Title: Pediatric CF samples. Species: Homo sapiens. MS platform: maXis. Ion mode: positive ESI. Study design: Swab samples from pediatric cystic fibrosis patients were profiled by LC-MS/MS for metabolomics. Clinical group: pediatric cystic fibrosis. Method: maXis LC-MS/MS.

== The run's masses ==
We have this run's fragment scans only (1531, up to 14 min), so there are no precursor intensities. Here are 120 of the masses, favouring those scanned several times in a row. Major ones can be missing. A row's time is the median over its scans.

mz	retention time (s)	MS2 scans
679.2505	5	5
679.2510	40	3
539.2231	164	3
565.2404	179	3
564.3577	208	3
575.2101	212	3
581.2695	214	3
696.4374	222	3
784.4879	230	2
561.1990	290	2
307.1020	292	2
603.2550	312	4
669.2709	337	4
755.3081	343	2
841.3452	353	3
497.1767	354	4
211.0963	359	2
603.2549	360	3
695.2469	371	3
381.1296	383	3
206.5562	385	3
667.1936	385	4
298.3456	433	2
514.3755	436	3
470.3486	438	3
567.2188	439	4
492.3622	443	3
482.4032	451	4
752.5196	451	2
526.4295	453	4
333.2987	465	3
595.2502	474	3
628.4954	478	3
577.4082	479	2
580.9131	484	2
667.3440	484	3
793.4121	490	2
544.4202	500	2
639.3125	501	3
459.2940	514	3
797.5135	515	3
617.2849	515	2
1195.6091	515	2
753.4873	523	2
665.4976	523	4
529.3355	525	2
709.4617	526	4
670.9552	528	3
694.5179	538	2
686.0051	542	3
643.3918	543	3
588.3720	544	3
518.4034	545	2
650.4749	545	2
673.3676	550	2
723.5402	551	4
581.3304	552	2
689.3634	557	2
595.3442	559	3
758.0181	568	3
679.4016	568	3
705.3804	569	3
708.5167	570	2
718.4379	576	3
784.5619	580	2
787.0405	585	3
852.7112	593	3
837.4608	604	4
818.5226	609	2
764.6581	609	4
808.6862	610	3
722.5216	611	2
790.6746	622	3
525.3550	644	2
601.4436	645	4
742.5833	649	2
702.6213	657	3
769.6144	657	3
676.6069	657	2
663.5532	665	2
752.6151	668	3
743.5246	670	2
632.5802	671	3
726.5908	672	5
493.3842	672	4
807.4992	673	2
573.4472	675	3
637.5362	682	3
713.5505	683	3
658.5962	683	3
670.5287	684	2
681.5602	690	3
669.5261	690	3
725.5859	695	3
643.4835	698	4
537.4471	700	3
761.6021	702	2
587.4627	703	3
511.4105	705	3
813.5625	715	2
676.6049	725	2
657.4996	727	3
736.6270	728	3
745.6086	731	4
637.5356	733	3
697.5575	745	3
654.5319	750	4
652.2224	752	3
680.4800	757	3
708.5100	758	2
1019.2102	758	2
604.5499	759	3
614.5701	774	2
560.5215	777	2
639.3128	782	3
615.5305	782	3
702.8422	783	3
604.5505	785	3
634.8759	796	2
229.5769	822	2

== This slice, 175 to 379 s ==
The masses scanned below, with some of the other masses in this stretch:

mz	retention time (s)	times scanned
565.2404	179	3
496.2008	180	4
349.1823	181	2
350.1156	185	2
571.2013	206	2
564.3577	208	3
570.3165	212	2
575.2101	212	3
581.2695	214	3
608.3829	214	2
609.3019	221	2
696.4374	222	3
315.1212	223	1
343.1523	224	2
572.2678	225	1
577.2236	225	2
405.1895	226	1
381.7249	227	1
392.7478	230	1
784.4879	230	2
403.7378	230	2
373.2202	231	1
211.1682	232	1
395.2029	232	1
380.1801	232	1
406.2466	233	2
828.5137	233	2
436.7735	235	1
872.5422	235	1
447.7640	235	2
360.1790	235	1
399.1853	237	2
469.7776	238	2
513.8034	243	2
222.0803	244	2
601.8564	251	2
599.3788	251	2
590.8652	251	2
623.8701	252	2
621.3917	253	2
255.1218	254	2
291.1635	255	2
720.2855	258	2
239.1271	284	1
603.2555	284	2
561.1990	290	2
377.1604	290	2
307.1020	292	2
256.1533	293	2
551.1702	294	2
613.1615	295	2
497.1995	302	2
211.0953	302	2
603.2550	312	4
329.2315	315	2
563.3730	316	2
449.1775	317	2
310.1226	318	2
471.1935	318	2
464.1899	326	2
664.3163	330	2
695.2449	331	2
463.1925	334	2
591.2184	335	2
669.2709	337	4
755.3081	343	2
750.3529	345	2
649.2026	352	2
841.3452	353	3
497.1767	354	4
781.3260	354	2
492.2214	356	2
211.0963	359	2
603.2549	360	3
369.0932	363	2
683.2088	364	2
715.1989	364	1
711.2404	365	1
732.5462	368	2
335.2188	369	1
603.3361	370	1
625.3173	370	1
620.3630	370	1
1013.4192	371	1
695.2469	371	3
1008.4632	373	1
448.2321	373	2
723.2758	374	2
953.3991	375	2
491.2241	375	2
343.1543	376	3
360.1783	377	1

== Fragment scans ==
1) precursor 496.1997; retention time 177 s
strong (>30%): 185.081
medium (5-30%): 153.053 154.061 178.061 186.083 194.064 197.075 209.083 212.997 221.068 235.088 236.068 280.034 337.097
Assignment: Likely formula C20H30O13 ([M+NH4]+, ion C20H34NO13+).
Assigned peaks: 153.053 C8H9O3+ | 185.081 C9H13O4+ | 194.064 C6H12NO6+ | 209.083 C14H11NO+• | 337.097 C9H21O13+

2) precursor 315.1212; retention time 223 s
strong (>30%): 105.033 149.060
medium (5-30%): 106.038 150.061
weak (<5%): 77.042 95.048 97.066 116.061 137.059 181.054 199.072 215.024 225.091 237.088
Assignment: Likely Diethylene glycol dibenzoate, O=C(OCCOCCOC(=O)c1ccccc1)c1ccccc1 or a close isomer (C18H18O5, [M+H]+). This scan alone may not settle the call.
Assigned peaks: 105.033 C7H5O+ | 149.060 C9H9O2+
Ranked candidates for C18H18O5 [M+H]+: Diethylene glycol dibenzoate, O=C(OCCOCCOC(=O)c1ccccc1)c1ccccc1 0.38 | 2-[2-(2-benzoyloxyethoxy)ethyl]benzoic acid, O=C(OCCOCCc1ccccc1C(=O)O)c1ccccc1 0.11 | not listed 0.51

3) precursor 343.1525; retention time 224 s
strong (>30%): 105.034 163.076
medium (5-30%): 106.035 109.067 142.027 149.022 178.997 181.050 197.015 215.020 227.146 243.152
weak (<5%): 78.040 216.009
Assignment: Likely Di(propylene glycol) dibenzoate, CC(COCC(C)OC(=O)c1ccccc1)OC(=O)c1ccccc1 or a close isomer (C20H22O5, [M+H]+).
Assigned peaks: 105.034 C7H5O+ | 142.027 C6H6O4+• | 149.022 C8H5O3+ | 181.050 C9H9O4+
Ranked candidates for C20H22O5 [M+H]+: Di(propylene glycol) dibenzoate, CC(COCC(C)OC(=O)c1ccccc1)OC(=O)c1ccccc1 0.43 | 2-(2-benzoyloxypropoxy)propyl benzoate, CC(COC(=O)c1ccccc1)OCC(C)OC(=O)c1ccccc1 0.13 | 3-(2-benzoyloxypropoxy)propyl benzoate, CC(COCCCOC(=O)c1ccccc1)OC(=O)c1ccccc1 0.12 | not listed 0.32

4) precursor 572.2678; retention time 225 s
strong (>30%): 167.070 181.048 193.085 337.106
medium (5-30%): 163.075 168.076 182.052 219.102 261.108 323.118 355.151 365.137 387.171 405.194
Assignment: [M+NH4]+ of C27H38O12; a weak lead is Ssioriside, COc1cc(CC(CO)C(COC2OCC(O)C(O)C2O)Cc2cc(OC)c(O)c(OC)c2)cc(OC)c1O or something close to it. Class: Lignan glycosides. This scan alone may not settle the call.
Assigned peaks: 163.075 C10H11O2+ | 167.070 C9H11O3+ | 181.048 C9H9O4+ | 193.085 C11H13O3+ | 219.102 C13H15O3+ | 405.194 C15H33O12+
Ranked candidates for C27H38O12 [M+NH4]+: Ssioriside, COc1cc(CC(CO)C(COC2OCC(O)C(O)C2O)Cc2cc(OC)c(O)c(OC)c2)cc(OC)c1O 0.34 | not listed 0.66

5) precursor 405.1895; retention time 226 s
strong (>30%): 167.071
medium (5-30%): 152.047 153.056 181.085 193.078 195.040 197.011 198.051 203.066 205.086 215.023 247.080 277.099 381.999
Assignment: Best ion formula, uncertain: C22H29O7+. Another ion of the same compound would help confirm this.

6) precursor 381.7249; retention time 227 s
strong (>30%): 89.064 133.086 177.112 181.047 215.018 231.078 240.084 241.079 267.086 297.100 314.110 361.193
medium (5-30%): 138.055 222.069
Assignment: Fragments with one fitting formula: 138.055 C7H8NO2+, 133.086 C6H13O3+.

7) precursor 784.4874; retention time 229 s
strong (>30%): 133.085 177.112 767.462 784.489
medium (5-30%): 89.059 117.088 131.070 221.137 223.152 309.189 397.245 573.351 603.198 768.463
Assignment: Likely HO-PEG17-OH, OCCOCCOCCOCCOCCOCCOCCOCCOCCOCCOCCOCCOCCOCCOCCOCCOCCO (C34H70O18, [M+NH4]+). Class: Organooxygen compounds.
Assigned peaks: 89.059 C4H9O2+ from *CCOCCO | 131.070 C6H11O3+ | 133.085 C6H13O3+ from *CCOCCOCCO | 177.112 C8H17O4+ from *CCOCCOCCOCCO | 221.137 C10H21O5+ from *CCOCCOCCOCCOCCO | 223.152 C10H23O5+ from *CCOCCOCCOCCOCCO | 309.189 C14H29O7+ from *CCOCCOCCOCCOCCOCCOCCO | 397.245 C21H35NO6+• | 767.462 C34H71O18+ | 784.489 precursor
Ranked candidates for C34H70O18 [M+NH4]+: HO-PEG17-OH, OCCOCCOCCOCCOCCOCCOCCOCCOCCOCCOCCOCCOCCOCCOCCOCCOCCO 0.88 | not listed 0.12

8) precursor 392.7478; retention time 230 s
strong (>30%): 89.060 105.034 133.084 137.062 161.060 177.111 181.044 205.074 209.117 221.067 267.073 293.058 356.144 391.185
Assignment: Fragments with one fitting formula: 89.060 C4H9O2+.

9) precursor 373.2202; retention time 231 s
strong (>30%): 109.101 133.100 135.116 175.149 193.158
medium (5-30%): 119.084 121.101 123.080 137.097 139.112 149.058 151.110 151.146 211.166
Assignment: Likely formula C19H32O7 ([M+H]+, ion C19H33O7+). This scan alone may not settle the call.
Assigned peaks: 109.101 C8H13+ | 121.101 C9H13+ | 123.080 C8H11O+ | 135.116 C10H15+ | 137.097 C9H13O+ | 139.112 C9H15O+ | 149.058 C9H9O2+ | 193.158 C13H21O+
Ranked candidates for C19H32O7 [M+H]+: CC1=C(CCC(C)OC2OC(CO)C(O)C(O)C2O)C(C)(C)CC(=O)C1 0.12 | CC1=CC(=O)CC(C)(C)C1CCC(C)OC1OC(CO)C(O)C(O)C1O 0.03 | CC(=O)CCC1=C(C)CC(OC2OC(CO)C(O)C(O)C2O)CC1(C)C 0.03 | not listed 0.82

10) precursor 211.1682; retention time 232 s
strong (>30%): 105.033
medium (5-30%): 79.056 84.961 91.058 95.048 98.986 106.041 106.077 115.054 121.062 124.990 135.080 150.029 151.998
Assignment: Best ion formula, uncertain: C13H23O2+.

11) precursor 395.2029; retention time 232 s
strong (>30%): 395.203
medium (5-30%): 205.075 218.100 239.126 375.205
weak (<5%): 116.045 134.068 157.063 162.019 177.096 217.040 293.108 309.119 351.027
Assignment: Elutes with scan 9, and together they fit one molecule, C19H32O7, as [M+H]+ there and [M+Na]+ here. The ion is then C19H32NaO7+.

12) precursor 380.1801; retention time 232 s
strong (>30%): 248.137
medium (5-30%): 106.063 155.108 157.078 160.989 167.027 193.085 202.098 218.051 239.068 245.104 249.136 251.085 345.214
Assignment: Best ion formula, uncertain: C18H26N3O6+.
Assigned peaks: 193.085 C11H13O3+ | 248.137 C13H18N3O2+ | 249.136 C14H19NO3+•

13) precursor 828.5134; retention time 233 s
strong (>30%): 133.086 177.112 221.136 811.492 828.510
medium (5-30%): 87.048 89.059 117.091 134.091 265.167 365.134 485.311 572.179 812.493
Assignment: [M+NH4]+ of C36H74O19; best candidate, uncertain: OCCOCCOCCOCCOCCOCCOCCOCCOCCOCCOCCOCCOCCOCCOCCOCCOCCOCCO. This scan alone may not settle the call.
Assigned peaks: 89.059 C4H9O2+ | 117.091 C6H13O2+ | 133.086 C6H13O3+ | 177.112 C8H17O4+ | 828.510 precursor
Ranked candidates for C36H74O19 [M+NH4]+: OCCOCCOCCOCCOCCOCCOCCOCCOCCOCCOCCOCCOCCOCCOCCOCCOCCOCCO 0.68 | not listed 0.32

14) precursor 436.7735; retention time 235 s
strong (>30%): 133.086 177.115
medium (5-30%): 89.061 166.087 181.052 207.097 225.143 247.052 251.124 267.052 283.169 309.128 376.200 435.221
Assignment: Fragments with one fitting formula: 166.087 C9H12NO2+, 133.086 C6H13O3+.

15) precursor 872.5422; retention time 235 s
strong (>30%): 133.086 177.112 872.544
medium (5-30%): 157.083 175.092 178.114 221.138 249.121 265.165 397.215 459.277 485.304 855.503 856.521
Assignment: Likely OCCOCCOCCOCCOCCOCCOCCOCCOCCOCCOCCOCCOCCOCCOCCOCCOCCOCCOCCO (C38H78O20, [M+NH4]+).
Assigned peaks: 133.086 C6H13O3+ from *CCOCCOCCO | 177.112 C8H17O4+ from *CCOCCOCCOCCO | 221.138 C10H21O5+ from *CCOCCOCCOCCOCCO | 265.165 C12H25O6+ from *CCOCCOCCOCCOCCOCCO | 397.215 C28H29O2+ | 459.277 C20H43O11+ from *OCCOCCOCCOCCOCCOCCOCCOCCOCCOCCO | 872.544 precursor
Ranked candidates for C38H78O20 [M+NH4]+: OCCOCCOCCOCCOCCOCCOCCOCCOCCOCCOCCOCCOCCOCCOCCOCCOCCOCCOCCO 0.72 | not listed 0.28

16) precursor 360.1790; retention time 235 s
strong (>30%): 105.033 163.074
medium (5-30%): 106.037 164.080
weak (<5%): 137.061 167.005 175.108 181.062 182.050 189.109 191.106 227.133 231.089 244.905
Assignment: Ion formula C20H26NO5+; adduct and structure open. This scan alone may not settle the call.
Assigned peaks: 105.033 C7H5O+ | 163.074 C10H11O2+

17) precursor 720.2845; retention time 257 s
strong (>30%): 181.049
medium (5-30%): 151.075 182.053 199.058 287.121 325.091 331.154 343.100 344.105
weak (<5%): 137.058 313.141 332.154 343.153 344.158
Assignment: Likely formula C35H42O15 ([M+NH4]+, ion C35H46NO15+).
Assigned peaks: 151.075 C9H11O2+ | 181.049 C9H9O4+ | 325.091 C15H17O8+ | 331.154 C19H23O5+ | 332.154 C11H26NO10+ | 343.100 C15H19O9+
Ranked candidates for C35H42O15 [M+NH4]+: COc1cc(C2Oc3c(OC)cc(CCCO)cc3C2COC2OC(COC(=O)c3cc(OC)c(O)c(OC)c3)C(O)C(O)C2O)ccc1O (in silico) 0.15 | COc1cc(C2Oc3c(OC)cc(CCCO)cc3C2CO)ccc1OC1OC(COC(=O)c2cc(OC)c(O)c(OC)c2)C(O)C(O)C1O (in silico) 0.06 | not listed 0.79

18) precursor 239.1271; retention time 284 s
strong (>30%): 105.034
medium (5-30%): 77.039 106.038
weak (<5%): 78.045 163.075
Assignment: Likely formula C13H18O4 ([M+H]+, ion C13H19O4+). Class: Benzene and substituted derivatives.
Assigned peaks: 77.039 C6H5+ | 105.034 C7H5O+ | 163.075 C10H11O2+
Ranked candidates for C13H18O4 [M+H]+: 1-(2-hydroxypropoxy)propan-2-yl benzoate, CC(O)COCC(C)OC(=O)c1ccccc1 0.12 | 3-(3-hydroxypropoxy)propyl benzoate, O=C(OCCCOCCCO)c1ccccc1 0.09 | 2-(2-hydroxypropoxy)propyl benzoate, CC(O)COC(C)COC(=O)c1ccccc1 0.08 | 1-(1-hydroxypropan-2-yloxy)propan-2-yl benzoate, CC(CO)OCC(C)OC(=O)c1ccccc1 0.05 | 2-(1-hydroxypropan-2-yloxy)propyl benzoate, CC(CO)OC(C)COC(=O)c1ccccc1 0.04 | not listed 0.62

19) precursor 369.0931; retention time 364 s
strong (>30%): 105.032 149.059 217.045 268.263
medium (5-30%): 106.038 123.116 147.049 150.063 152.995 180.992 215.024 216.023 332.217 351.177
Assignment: Best ion formula, uncertain: C18H18NaO7+.

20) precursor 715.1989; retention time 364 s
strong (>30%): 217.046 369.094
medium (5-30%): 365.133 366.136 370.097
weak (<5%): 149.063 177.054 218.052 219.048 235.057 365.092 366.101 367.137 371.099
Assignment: Best ion formula, uncertain: C36H36NaO14+. This scan alone may not settle the call.
Assigned peaks: 217.046 C10H10NaO4+

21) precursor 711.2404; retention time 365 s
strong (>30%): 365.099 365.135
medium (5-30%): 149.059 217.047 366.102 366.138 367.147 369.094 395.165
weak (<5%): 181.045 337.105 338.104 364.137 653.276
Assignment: Candidate ion formulas, none certain: C26H44N2NaO19+, score 0.09.

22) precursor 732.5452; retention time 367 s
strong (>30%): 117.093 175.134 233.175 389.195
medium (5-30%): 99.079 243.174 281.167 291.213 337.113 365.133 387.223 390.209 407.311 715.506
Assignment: Best ion formula, uncertain: C36H78NO13+.

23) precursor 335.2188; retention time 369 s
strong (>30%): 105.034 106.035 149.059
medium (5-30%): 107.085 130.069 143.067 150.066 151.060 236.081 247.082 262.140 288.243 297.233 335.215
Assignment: Best ion formula, uncertain: C18H32NaO4+. This scan alone may not settle the call.
Assigned peaks: 105.034 C7H5O+ | 107.085 C8H11+ | 143.067 C5H12NaO3+ | 149.059 C9H9O2+ | 335.215 precursor

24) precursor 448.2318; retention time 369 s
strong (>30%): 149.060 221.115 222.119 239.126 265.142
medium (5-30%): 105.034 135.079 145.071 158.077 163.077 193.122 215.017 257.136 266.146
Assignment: Likely formula C24H30O7 ([M+NH4]+, ion C24H34NO7+). This scan alone may not settle the call.
Assigned peaks: 105.034 C7H5O+ | 149.060 C9H9O2+ | 193.122 C12H17O2+ | 215.017 C8H7O7+ | 257.136 C13H21O5+ | 265.142 C15H21O4+

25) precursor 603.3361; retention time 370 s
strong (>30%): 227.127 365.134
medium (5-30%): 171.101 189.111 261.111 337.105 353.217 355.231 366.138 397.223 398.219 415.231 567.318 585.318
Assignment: Ion formula C30H51O12+; adduct and structure open. This scan alone may not settle the call.
Assigned peaks: 171.101 C9H15O3+ | 189.111 C9H17O4+ | 227.127 C12H19O4+ | 261.111 C15H17O4+ | 353.217 C16H33O8+ | 355.231 C16H35O8+ | 397.223 C21H33O7+ | 415.231 C21H35O8+ | 567.318 C30H47O10+

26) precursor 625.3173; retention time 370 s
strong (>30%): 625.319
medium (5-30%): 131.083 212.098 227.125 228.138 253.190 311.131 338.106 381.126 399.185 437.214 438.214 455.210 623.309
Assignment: Best ion formula, uncertain: C30H50NaO12+.
Assigned peaks: 227.125 C10H20NaO4+ | 311.131 C12H23O9+ | 399.185 C16H31O11+ | 625.319 precursor

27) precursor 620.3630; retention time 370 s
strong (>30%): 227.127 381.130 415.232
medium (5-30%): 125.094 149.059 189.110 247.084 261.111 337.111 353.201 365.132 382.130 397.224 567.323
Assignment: Best ion formula, uncertain: C30H54NO12+. This scan alone may not settle the call.

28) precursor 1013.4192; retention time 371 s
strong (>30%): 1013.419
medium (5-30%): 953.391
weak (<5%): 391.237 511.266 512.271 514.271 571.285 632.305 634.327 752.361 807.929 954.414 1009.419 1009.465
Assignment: Best ion formula, uncertain: C46H70NaO23+. This scan alone may not settle the call.

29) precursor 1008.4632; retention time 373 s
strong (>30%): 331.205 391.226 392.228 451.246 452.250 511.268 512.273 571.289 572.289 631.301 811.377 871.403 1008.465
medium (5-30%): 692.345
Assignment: Best ion formula, uncertain: C46H74NO23+. Another ion of the same compound would help confirm this.
Assigned peaks: 331.205 C24H27O+ | 391.226 C26H31O3+ | 392.228 C18H34NO8+ | 451.246 C28H35O5+ | 511.268 C30H39O7+ | 571.289 C32H43O9+ | 692.345 C32H54NO15+ | 811.377 C33H63O22+ | 871.403 C38H65NO21+• | 1008.465 precursor

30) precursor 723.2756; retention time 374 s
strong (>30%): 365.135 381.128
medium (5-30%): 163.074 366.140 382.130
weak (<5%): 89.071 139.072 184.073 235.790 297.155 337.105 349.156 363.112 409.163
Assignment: Best ion formula, uncertain: C40H44NaO11+.
Assigned peaks: 381.128 C20H22NaO6+

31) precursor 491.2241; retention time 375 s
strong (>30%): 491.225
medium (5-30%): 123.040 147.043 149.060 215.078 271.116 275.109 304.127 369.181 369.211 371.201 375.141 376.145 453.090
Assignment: Best ion formula, uncertain: C24H36NaO9+. This spectrum alone may not be enough to confirm it.

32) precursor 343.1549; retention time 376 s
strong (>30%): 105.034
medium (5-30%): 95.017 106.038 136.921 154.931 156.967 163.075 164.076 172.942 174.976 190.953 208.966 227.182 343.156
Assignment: Best ion formula, uncertain: C20H23O5+. This scan alone may not settle the call.

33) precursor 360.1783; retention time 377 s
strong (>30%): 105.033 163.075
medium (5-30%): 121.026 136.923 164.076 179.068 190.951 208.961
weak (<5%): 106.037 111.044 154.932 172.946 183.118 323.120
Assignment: [M+NH4]+ of C20H22O5; a weak lead is Di(propylene glycol) dibenzoate, CC(COCC(C)OC(=O)c1ccccc1)OC(=O)c1ccccc1 or something close to it.
Assigned peaks: 105.033 C7H5O+ | 163.075 C10H11O2+
Ranked candidates for C20H22O5 [M+NH4]+: Di(propylene glycol) dibenzoate, CC(COCC(C)OC(=O)c1ccccc1)OC(=O)c1ccccc1 0.18 | 2-(2-benzoyloxypropoxy)propyl benzoate, CC(COC(=O)c1ccccc1)OCC(C)OC(=O)c1ccccc1 0.16 | 3-(3-benzoyloxypropoxy)propyl benzoate, O=C(OCCCOCCCOC(=O)c1ccccc1)c1ccccc1 0.04 | not listed 0.62

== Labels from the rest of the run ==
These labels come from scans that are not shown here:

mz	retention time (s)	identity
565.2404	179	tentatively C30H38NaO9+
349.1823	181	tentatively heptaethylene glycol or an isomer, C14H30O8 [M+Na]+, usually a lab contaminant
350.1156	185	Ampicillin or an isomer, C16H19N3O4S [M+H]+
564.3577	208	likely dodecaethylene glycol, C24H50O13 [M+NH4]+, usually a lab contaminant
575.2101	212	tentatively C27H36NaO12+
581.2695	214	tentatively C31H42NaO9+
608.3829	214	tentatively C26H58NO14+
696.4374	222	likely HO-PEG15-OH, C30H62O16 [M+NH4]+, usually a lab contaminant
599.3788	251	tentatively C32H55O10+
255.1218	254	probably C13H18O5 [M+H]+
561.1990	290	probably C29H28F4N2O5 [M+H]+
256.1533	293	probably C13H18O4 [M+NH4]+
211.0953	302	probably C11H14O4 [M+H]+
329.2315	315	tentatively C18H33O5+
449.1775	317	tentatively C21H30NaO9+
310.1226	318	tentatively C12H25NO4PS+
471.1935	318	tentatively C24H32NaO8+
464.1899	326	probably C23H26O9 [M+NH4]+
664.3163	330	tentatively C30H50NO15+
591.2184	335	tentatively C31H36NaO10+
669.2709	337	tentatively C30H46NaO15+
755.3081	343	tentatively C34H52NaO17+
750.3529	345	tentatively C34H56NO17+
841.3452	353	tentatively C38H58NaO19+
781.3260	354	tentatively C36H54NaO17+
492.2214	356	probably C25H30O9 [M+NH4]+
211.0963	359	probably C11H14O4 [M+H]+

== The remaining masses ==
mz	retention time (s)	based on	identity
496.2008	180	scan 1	probably C20H30O13 [M+NH4]+
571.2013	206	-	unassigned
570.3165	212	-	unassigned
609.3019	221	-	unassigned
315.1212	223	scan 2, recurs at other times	likely Diethylene glycol dibenzoate or an isomer, C18H18O5 [M+H]+, usually a lab contaminant (perhaps background, or a peak's tail)
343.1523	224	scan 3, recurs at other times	likely Di(propylene glycol) dibenzoate or an isomer, C20H22O5 [M+H]+, usually a lab contaminant (perhaps background, or a peak's tail)
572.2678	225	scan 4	tentatively Ssioriside or an isomer, C27H38O12 [M+NH4]+
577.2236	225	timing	probably [M+Na]+ of the molecule that gives 572.2678 (tentatively Ssioriside or an isomer)
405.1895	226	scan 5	tentatively C22H29O7+
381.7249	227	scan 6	unassigned
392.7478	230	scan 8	unassigned
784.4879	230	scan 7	likely HO-PEG17-OH, C34H70O18 [M+NH4]+, usually a lab contaminant
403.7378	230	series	probably an ethoxylated polymer, in a series 44.026 Da apart in neutral mass
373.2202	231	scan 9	probably C19H32O7 [M+H]+
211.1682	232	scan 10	tentatively C13H23O2+
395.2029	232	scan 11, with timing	probably [M+Na]+ of the molecule that gives 373.2202 (C19H32O7)
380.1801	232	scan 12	tentatively C18H26N3O6+
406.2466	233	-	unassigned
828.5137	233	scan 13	tentatively OCCOCCOCCOCCOCCOCCOCCOCCOCCOCCOCCOCCOCCOCCOCCOCCOCCOCCO, C36H74O19 [M+NH4]+, usually a lab contaminant
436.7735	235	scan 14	unassigned
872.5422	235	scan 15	likely OCCOCCOCCOCCOCCOCCOCCOCCOCCOCCOCCOCCOCCOCCOCCOCCOCCOCCOCCO, C38H78O20 [M+NH4]+, usually a lab contaminant
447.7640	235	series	probably an ethoxylated polymer, in a series 44.026 Da apart in neutral mass
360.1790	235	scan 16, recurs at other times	probably C20H26NO5+ (perhaps background, or a peak's tail)
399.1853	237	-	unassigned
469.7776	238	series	probably an ethoxylated polymer, in a series 44.026 Da apart in neutral mass
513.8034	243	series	probably an ethoxylated polymer, in a series 44.026 Da apart in neutral mass
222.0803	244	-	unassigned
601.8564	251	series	probably an ethoxylated polymer, in a series 44.026 Da apart in neutral mass
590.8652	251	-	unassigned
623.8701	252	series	probably an ethoxylated polymer, in a series 44.026 Da apart in neutral mass
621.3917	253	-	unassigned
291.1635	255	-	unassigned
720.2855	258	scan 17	probably C35H42O15 [M+NH4]+
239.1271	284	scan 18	probably C13H18O4 [M+H]+
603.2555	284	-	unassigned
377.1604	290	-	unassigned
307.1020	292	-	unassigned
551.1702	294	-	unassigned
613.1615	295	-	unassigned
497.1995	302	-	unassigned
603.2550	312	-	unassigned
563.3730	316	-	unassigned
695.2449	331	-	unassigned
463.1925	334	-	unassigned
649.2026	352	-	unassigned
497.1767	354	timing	probably [M+Na]+ of the molecule that gives 492.2214 (C25H30O9)
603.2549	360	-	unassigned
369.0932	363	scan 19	tentatively C18H18NaO7+
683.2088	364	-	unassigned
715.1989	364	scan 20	tentatively C36H36NaO14+
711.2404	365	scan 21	unassigned
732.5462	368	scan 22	tentatively C36H78NO13+
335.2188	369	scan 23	tentatively C18H32NaO4+
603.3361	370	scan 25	probably C30H51O12+
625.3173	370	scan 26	tentatively C30H50NaO12+
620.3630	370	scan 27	tentatively C30H54NO12+
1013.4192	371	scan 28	tentatively C46H70NaO23+
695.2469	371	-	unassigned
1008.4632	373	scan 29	tentatively C46H74NO23+
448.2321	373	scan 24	probably C24H30O7 [M+NH4]+
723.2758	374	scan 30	tentatively C40H44NaO11+
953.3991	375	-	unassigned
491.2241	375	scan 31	tentatively C24H36NaO9+
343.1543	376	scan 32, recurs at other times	tentatively C20H23O5+ (perhaps background, or a peak's tail)
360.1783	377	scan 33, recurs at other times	tentatively Di(propylene glycol) dibenzoate or an isomer, C20H22O5 [M+NH4]+, usually a lab contaminant (perhaps background, or a peak's tail)

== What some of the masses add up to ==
- At 225 s, 2 masses probably come from one molecule, tentatively Ssioriside or an isomer (C27H38O12): 572.2678 [M+NH4]+ and 577.2236 [M+Na]+.
- At 231 s, 2 masses probably come from one molecule, C19H32O7: 373.2202 [M+H]+ and 395.2029 [M+Na]+.
- At 356 s, 2 masses probably come from one molecule, C25H30O9: 492.2214 [M+NH4]+ and 497.1767 [M+Na]+.